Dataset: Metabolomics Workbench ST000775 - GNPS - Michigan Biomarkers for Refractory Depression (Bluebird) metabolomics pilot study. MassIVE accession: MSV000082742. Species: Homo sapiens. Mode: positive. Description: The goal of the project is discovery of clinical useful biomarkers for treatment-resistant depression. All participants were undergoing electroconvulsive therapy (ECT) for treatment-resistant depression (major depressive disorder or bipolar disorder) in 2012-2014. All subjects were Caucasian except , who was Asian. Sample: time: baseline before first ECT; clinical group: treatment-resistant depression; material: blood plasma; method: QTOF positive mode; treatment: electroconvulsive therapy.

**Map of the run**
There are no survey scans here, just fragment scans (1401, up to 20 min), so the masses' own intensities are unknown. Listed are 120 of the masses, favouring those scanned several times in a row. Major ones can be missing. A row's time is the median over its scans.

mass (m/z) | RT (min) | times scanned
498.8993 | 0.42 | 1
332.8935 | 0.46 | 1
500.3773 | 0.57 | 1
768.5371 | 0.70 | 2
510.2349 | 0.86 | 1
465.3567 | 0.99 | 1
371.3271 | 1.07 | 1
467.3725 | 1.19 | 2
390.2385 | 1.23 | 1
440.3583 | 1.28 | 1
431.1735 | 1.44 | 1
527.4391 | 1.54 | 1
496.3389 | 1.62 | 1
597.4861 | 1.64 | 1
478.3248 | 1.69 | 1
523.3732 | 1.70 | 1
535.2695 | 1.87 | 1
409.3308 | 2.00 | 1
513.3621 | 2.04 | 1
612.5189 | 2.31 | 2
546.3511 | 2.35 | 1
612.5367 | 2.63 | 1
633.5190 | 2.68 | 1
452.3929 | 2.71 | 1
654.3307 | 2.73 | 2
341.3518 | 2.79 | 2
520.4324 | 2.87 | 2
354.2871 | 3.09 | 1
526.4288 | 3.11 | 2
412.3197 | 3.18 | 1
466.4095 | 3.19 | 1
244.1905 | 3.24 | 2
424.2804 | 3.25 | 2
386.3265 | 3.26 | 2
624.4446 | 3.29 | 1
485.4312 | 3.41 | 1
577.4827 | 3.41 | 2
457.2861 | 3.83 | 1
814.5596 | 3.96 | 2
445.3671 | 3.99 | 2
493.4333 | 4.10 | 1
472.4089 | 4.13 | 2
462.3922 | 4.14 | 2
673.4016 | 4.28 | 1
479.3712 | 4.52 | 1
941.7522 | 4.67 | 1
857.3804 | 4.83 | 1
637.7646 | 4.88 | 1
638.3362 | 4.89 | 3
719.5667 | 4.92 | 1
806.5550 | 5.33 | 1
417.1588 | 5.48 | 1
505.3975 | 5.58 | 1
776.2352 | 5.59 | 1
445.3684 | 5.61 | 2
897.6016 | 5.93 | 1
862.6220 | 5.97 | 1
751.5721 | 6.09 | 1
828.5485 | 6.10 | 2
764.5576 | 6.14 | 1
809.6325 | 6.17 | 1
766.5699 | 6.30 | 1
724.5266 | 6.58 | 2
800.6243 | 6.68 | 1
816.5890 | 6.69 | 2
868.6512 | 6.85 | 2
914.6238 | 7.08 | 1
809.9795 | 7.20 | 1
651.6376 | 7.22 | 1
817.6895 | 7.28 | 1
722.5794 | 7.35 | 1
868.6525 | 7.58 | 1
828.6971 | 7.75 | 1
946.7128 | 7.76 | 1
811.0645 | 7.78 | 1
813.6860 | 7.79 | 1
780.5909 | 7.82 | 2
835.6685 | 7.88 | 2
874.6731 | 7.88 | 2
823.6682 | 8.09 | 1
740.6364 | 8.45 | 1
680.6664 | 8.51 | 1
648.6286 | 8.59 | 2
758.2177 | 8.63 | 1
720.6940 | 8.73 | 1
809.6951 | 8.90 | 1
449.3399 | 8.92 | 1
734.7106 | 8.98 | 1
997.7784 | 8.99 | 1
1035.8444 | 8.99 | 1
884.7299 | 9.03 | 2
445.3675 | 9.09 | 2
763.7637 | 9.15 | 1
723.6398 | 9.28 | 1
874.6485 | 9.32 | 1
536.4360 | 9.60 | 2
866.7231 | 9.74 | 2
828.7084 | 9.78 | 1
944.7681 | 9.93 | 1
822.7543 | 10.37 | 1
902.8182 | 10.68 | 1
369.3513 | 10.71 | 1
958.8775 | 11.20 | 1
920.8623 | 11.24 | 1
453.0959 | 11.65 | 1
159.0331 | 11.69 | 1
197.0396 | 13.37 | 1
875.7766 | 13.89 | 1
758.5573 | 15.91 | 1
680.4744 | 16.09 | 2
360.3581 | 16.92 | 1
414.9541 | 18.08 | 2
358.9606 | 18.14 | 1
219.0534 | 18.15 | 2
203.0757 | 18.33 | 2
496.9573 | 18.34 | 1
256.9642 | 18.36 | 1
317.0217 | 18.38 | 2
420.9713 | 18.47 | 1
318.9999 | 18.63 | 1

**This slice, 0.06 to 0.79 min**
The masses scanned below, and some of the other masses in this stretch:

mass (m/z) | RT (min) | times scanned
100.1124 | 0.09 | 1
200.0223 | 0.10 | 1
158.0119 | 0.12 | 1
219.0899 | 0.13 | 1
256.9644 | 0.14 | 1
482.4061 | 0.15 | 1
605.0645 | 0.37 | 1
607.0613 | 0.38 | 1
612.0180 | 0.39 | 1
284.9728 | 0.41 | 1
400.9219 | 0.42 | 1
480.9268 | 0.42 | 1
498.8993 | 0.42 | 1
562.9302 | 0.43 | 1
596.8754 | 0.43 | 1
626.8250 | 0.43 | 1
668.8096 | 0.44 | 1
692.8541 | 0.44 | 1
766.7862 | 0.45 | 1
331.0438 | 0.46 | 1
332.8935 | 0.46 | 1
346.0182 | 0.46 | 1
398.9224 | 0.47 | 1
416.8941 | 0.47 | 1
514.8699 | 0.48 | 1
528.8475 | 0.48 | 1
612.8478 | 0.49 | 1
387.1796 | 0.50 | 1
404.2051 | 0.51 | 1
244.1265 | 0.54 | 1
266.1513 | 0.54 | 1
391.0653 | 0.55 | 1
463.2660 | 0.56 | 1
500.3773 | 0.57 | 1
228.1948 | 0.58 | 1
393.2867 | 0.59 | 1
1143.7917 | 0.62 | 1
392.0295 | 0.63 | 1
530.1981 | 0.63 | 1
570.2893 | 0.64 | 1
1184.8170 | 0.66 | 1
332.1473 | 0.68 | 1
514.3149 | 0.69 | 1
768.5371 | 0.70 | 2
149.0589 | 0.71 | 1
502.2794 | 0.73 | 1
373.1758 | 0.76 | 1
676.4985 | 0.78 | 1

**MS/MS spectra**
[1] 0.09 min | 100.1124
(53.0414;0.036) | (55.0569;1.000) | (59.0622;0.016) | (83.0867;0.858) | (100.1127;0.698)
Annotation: Neutral losses: NH3 to 83.0867. Ion formula C6H14N+; adduct and structure open.

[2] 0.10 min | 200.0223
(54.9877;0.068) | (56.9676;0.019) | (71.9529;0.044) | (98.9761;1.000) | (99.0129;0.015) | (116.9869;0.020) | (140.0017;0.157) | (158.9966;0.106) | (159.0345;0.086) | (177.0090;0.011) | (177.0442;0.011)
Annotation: Probably not a sample metabolite as such: calcium adduct ion, CaC6H10NO4+.

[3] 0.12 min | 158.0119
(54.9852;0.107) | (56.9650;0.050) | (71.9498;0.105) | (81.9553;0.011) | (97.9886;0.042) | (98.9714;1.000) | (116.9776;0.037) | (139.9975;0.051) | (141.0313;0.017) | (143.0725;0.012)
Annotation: Likely inorganic or metal-containing ion.

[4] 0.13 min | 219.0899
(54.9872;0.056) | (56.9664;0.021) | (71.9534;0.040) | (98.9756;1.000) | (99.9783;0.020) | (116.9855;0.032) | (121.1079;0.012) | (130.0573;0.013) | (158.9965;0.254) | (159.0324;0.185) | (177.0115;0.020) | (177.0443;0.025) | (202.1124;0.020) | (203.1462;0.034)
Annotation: Likely metal adduct ion.

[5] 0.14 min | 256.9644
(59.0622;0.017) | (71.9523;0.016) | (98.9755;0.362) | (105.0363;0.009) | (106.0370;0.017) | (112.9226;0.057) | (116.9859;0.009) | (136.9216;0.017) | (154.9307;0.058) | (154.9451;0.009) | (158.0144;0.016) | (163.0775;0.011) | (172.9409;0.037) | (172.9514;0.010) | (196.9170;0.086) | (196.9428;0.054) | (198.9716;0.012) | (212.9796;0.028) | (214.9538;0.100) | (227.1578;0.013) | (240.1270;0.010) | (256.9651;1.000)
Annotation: Likely inorganic or metal-containing ion.

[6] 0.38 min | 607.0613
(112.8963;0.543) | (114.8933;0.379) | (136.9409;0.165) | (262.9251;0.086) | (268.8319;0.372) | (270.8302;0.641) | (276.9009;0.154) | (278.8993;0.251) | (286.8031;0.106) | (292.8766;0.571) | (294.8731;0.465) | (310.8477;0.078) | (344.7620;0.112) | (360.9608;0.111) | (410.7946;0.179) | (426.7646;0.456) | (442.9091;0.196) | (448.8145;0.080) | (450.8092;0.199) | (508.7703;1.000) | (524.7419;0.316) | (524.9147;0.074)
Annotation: Likely inorganic or metal-containing ion.

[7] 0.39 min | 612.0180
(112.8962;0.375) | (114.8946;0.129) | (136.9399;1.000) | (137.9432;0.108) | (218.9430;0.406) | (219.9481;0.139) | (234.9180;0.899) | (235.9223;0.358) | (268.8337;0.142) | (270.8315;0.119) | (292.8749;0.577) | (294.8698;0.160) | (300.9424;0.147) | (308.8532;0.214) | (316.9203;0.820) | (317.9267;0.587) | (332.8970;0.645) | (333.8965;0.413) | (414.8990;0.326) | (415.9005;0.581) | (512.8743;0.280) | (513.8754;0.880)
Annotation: Likely inorganic or metal-containing ion.

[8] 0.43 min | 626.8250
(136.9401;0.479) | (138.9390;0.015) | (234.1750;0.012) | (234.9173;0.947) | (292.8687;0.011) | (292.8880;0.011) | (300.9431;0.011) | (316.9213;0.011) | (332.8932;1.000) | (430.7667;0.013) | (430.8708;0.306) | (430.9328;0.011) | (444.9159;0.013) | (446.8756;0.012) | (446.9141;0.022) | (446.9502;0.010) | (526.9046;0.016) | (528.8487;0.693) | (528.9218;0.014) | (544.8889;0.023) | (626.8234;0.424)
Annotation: Likely inorganic or metal-containing ion.

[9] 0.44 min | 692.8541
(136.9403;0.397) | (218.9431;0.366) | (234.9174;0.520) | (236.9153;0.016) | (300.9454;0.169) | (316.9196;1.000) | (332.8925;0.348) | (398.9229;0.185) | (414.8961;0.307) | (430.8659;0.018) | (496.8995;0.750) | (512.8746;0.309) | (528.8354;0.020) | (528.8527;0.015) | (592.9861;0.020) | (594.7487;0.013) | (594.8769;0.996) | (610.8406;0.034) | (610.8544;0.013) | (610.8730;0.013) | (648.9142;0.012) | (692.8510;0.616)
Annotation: Likely inorganic or metal-containing ion.

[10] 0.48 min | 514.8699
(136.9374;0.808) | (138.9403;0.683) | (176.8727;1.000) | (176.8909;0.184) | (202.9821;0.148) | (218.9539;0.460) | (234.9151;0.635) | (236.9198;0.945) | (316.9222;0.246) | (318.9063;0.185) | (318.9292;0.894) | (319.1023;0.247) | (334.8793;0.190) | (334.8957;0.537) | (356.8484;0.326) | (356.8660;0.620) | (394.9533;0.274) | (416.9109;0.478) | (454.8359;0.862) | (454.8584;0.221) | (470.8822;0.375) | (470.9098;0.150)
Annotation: Likely inorganic or metal-containing ion. This scan alone may not settle the call.

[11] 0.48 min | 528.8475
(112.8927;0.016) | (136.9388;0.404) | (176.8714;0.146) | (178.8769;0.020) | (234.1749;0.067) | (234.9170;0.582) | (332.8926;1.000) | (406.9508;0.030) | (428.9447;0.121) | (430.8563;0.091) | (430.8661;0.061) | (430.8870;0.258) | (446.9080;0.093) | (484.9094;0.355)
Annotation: Likely inorganic or metal-containing ion.

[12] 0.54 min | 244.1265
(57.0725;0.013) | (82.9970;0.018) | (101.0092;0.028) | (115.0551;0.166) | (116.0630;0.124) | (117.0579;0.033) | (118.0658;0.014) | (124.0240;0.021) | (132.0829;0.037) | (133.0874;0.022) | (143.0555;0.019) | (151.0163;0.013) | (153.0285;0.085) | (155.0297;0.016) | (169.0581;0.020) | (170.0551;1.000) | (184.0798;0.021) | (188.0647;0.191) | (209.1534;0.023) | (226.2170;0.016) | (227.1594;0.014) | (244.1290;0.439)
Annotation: Neutral losses: C4H8 to 188.0647. No formula scored well. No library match.

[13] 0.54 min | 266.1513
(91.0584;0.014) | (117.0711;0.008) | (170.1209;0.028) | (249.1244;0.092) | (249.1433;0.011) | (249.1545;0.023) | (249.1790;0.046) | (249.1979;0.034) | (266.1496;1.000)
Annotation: Neutral losses: NH3 to 249.1244. Small ions: 117.0711 C9H9+. No formula scored well. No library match.

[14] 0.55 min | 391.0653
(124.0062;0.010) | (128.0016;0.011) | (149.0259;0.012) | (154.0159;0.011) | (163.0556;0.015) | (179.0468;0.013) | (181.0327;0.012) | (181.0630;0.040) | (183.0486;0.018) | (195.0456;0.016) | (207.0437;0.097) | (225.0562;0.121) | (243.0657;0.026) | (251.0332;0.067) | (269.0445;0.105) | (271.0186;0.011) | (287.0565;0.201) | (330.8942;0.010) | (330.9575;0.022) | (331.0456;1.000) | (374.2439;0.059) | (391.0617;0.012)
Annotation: Neutral losses: C2H4O2 to 331.0456. Ranked ion formulas (unconfirmed): C12H16N4O9P+ 0.14. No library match.

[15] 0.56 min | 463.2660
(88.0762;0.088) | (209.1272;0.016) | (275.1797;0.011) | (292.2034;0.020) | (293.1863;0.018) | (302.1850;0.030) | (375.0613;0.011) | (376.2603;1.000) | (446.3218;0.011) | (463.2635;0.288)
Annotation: Ion formula C21H44KO8+; adduct and structure open. This ion alone may not settle the call.

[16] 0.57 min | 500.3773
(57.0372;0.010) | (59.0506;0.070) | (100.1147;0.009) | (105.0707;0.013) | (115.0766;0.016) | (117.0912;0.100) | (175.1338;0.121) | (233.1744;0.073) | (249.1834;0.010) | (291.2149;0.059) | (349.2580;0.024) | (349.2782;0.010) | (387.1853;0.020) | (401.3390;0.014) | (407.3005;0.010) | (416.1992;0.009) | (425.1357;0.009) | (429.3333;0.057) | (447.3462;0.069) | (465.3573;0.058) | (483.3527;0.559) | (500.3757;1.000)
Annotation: Neutral losses: NH3 to 483.3527. No formula scored well. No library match.

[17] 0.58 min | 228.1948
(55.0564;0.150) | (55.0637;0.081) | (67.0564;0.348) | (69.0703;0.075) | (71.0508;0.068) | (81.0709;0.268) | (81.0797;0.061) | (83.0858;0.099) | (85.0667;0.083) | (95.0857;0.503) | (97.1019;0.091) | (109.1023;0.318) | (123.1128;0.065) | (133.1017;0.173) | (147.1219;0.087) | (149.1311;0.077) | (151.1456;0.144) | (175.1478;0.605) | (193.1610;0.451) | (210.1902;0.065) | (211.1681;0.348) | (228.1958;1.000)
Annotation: Neutral losses: NH3 to 211.1681. Ion formula C13H26NO2+; adduct and structure open. This scan alone may not settle the call.

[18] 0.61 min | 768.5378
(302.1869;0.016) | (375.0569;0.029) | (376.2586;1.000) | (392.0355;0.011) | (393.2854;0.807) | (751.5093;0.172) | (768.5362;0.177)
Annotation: Tentatively CC(C)(C)C(=O)Nc1cc(NC(=O)C(C)(C)C)cc(NC(=O)C(C)(C)C)c1 (C21H33N3O3, [2M+NH4]+). Likely class: Benzene and substituted derivatives. This ion alone may not settle the call.

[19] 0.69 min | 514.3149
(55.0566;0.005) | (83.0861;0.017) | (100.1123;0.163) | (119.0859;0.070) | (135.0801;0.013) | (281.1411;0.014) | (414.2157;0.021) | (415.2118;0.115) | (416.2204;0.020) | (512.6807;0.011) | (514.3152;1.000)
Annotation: Small ions: 119.0859 C9H11+, 100.1123 C6H14N+, 83.0861 C6H11+. No formula scored well. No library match.

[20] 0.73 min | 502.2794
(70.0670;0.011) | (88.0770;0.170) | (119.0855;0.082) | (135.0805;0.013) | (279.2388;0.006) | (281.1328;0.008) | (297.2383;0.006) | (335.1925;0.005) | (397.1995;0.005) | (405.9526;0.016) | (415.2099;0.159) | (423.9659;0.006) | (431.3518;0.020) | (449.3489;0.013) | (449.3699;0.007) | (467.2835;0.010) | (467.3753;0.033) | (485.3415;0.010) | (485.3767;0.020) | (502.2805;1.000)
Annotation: Small ions: 119.0855 C9H11+, 88.0770 C4H10NO+. Ranked ion formulas (unconfirmed): C28H40NO7+ 0.29. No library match.

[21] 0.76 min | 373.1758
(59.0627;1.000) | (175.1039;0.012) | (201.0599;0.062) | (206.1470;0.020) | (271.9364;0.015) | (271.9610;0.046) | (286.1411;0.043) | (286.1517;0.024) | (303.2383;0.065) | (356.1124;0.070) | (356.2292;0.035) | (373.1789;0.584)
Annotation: Ion formula C20H25N2O5+; adduct and structure open. This ion alone may not settle the call. Some main peaks are unassigned, so the spectrum may be mixed.

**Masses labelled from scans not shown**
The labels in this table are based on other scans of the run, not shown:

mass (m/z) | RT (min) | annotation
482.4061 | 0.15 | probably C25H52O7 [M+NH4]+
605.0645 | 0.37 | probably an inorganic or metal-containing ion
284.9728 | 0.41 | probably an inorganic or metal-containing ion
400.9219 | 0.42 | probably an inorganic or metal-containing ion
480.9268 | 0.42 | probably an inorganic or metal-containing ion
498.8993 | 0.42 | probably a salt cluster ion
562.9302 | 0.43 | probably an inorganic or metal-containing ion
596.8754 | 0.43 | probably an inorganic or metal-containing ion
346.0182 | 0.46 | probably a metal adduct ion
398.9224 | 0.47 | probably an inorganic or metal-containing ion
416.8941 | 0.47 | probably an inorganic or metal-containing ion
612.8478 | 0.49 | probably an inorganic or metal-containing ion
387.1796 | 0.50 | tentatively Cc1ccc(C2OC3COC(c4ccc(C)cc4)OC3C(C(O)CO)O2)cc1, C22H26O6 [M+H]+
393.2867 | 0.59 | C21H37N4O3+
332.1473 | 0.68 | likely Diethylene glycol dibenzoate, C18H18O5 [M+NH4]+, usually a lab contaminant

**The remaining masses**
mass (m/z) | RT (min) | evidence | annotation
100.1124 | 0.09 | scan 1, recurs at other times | probably C6H14N+ (perhaps background, or a peak's tail)
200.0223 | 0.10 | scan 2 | probably a calcium adduct ion
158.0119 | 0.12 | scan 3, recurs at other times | probably an inorganic or metal-containing ion (perhaps background, or a peak's tail)
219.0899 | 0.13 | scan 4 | probably a metal adduct ion
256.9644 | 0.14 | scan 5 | probably an inorganic or metal-containing ion
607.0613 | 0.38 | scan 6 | probably an inorganic or metal-containing ion
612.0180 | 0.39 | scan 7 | probably an inorganic or metal-containing ion
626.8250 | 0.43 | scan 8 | probably an inorganic or metal-containing ion
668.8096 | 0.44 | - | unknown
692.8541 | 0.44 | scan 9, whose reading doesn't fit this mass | unknown
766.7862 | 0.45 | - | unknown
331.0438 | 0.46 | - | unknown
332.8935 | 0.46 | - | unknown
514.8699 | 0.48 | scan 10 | probably an inorganic or metal-containing ion
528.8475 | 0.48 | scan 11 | probably an inorganic or metal-containing ion
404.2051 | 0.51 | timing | probably [M+NH4]+ of the molecule that gives 387.1796 (C22H26O6)
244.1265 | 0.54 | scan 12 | unknown
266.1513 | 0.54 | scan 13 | unknown
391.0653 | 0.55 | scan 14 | unknown
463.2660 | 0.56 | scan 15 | probably C21H44KO8+
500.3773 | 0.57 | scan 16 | unknown
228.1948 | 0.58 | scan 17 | probably C13H26NO2+
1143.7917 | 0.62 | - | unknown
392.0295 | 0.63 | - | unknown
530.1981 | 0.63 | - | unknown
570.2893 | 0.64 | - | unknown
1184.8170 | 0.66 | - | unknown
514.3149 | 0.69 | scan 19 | unknown
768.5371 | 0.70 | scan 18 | tentatively CC(C)(C)C(=O)Nc1cc(NC(=O)C(C)(C)C)cc(NC(=O)C(C)(C)C)c1, C21H33N3O3 [2M+NH4]+, usually a lab contaminant
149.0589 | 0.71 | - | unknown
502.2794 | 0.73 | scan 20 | unknown
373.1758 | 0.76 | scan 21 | probably C20H25N2O5+ (the spectrum may be mixed)
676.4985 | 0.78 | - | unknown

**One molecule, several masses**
- At 0.50 min, 2 masses probably come from one molecule, tentatively Cc1ccc(C2OC3COC(c4ccc(C)cc4)OC3C(C(O)CO)O2)cc1 (C22H26O6): 387.1796 [M+H]+ and 404.2051 [M+NH4]+.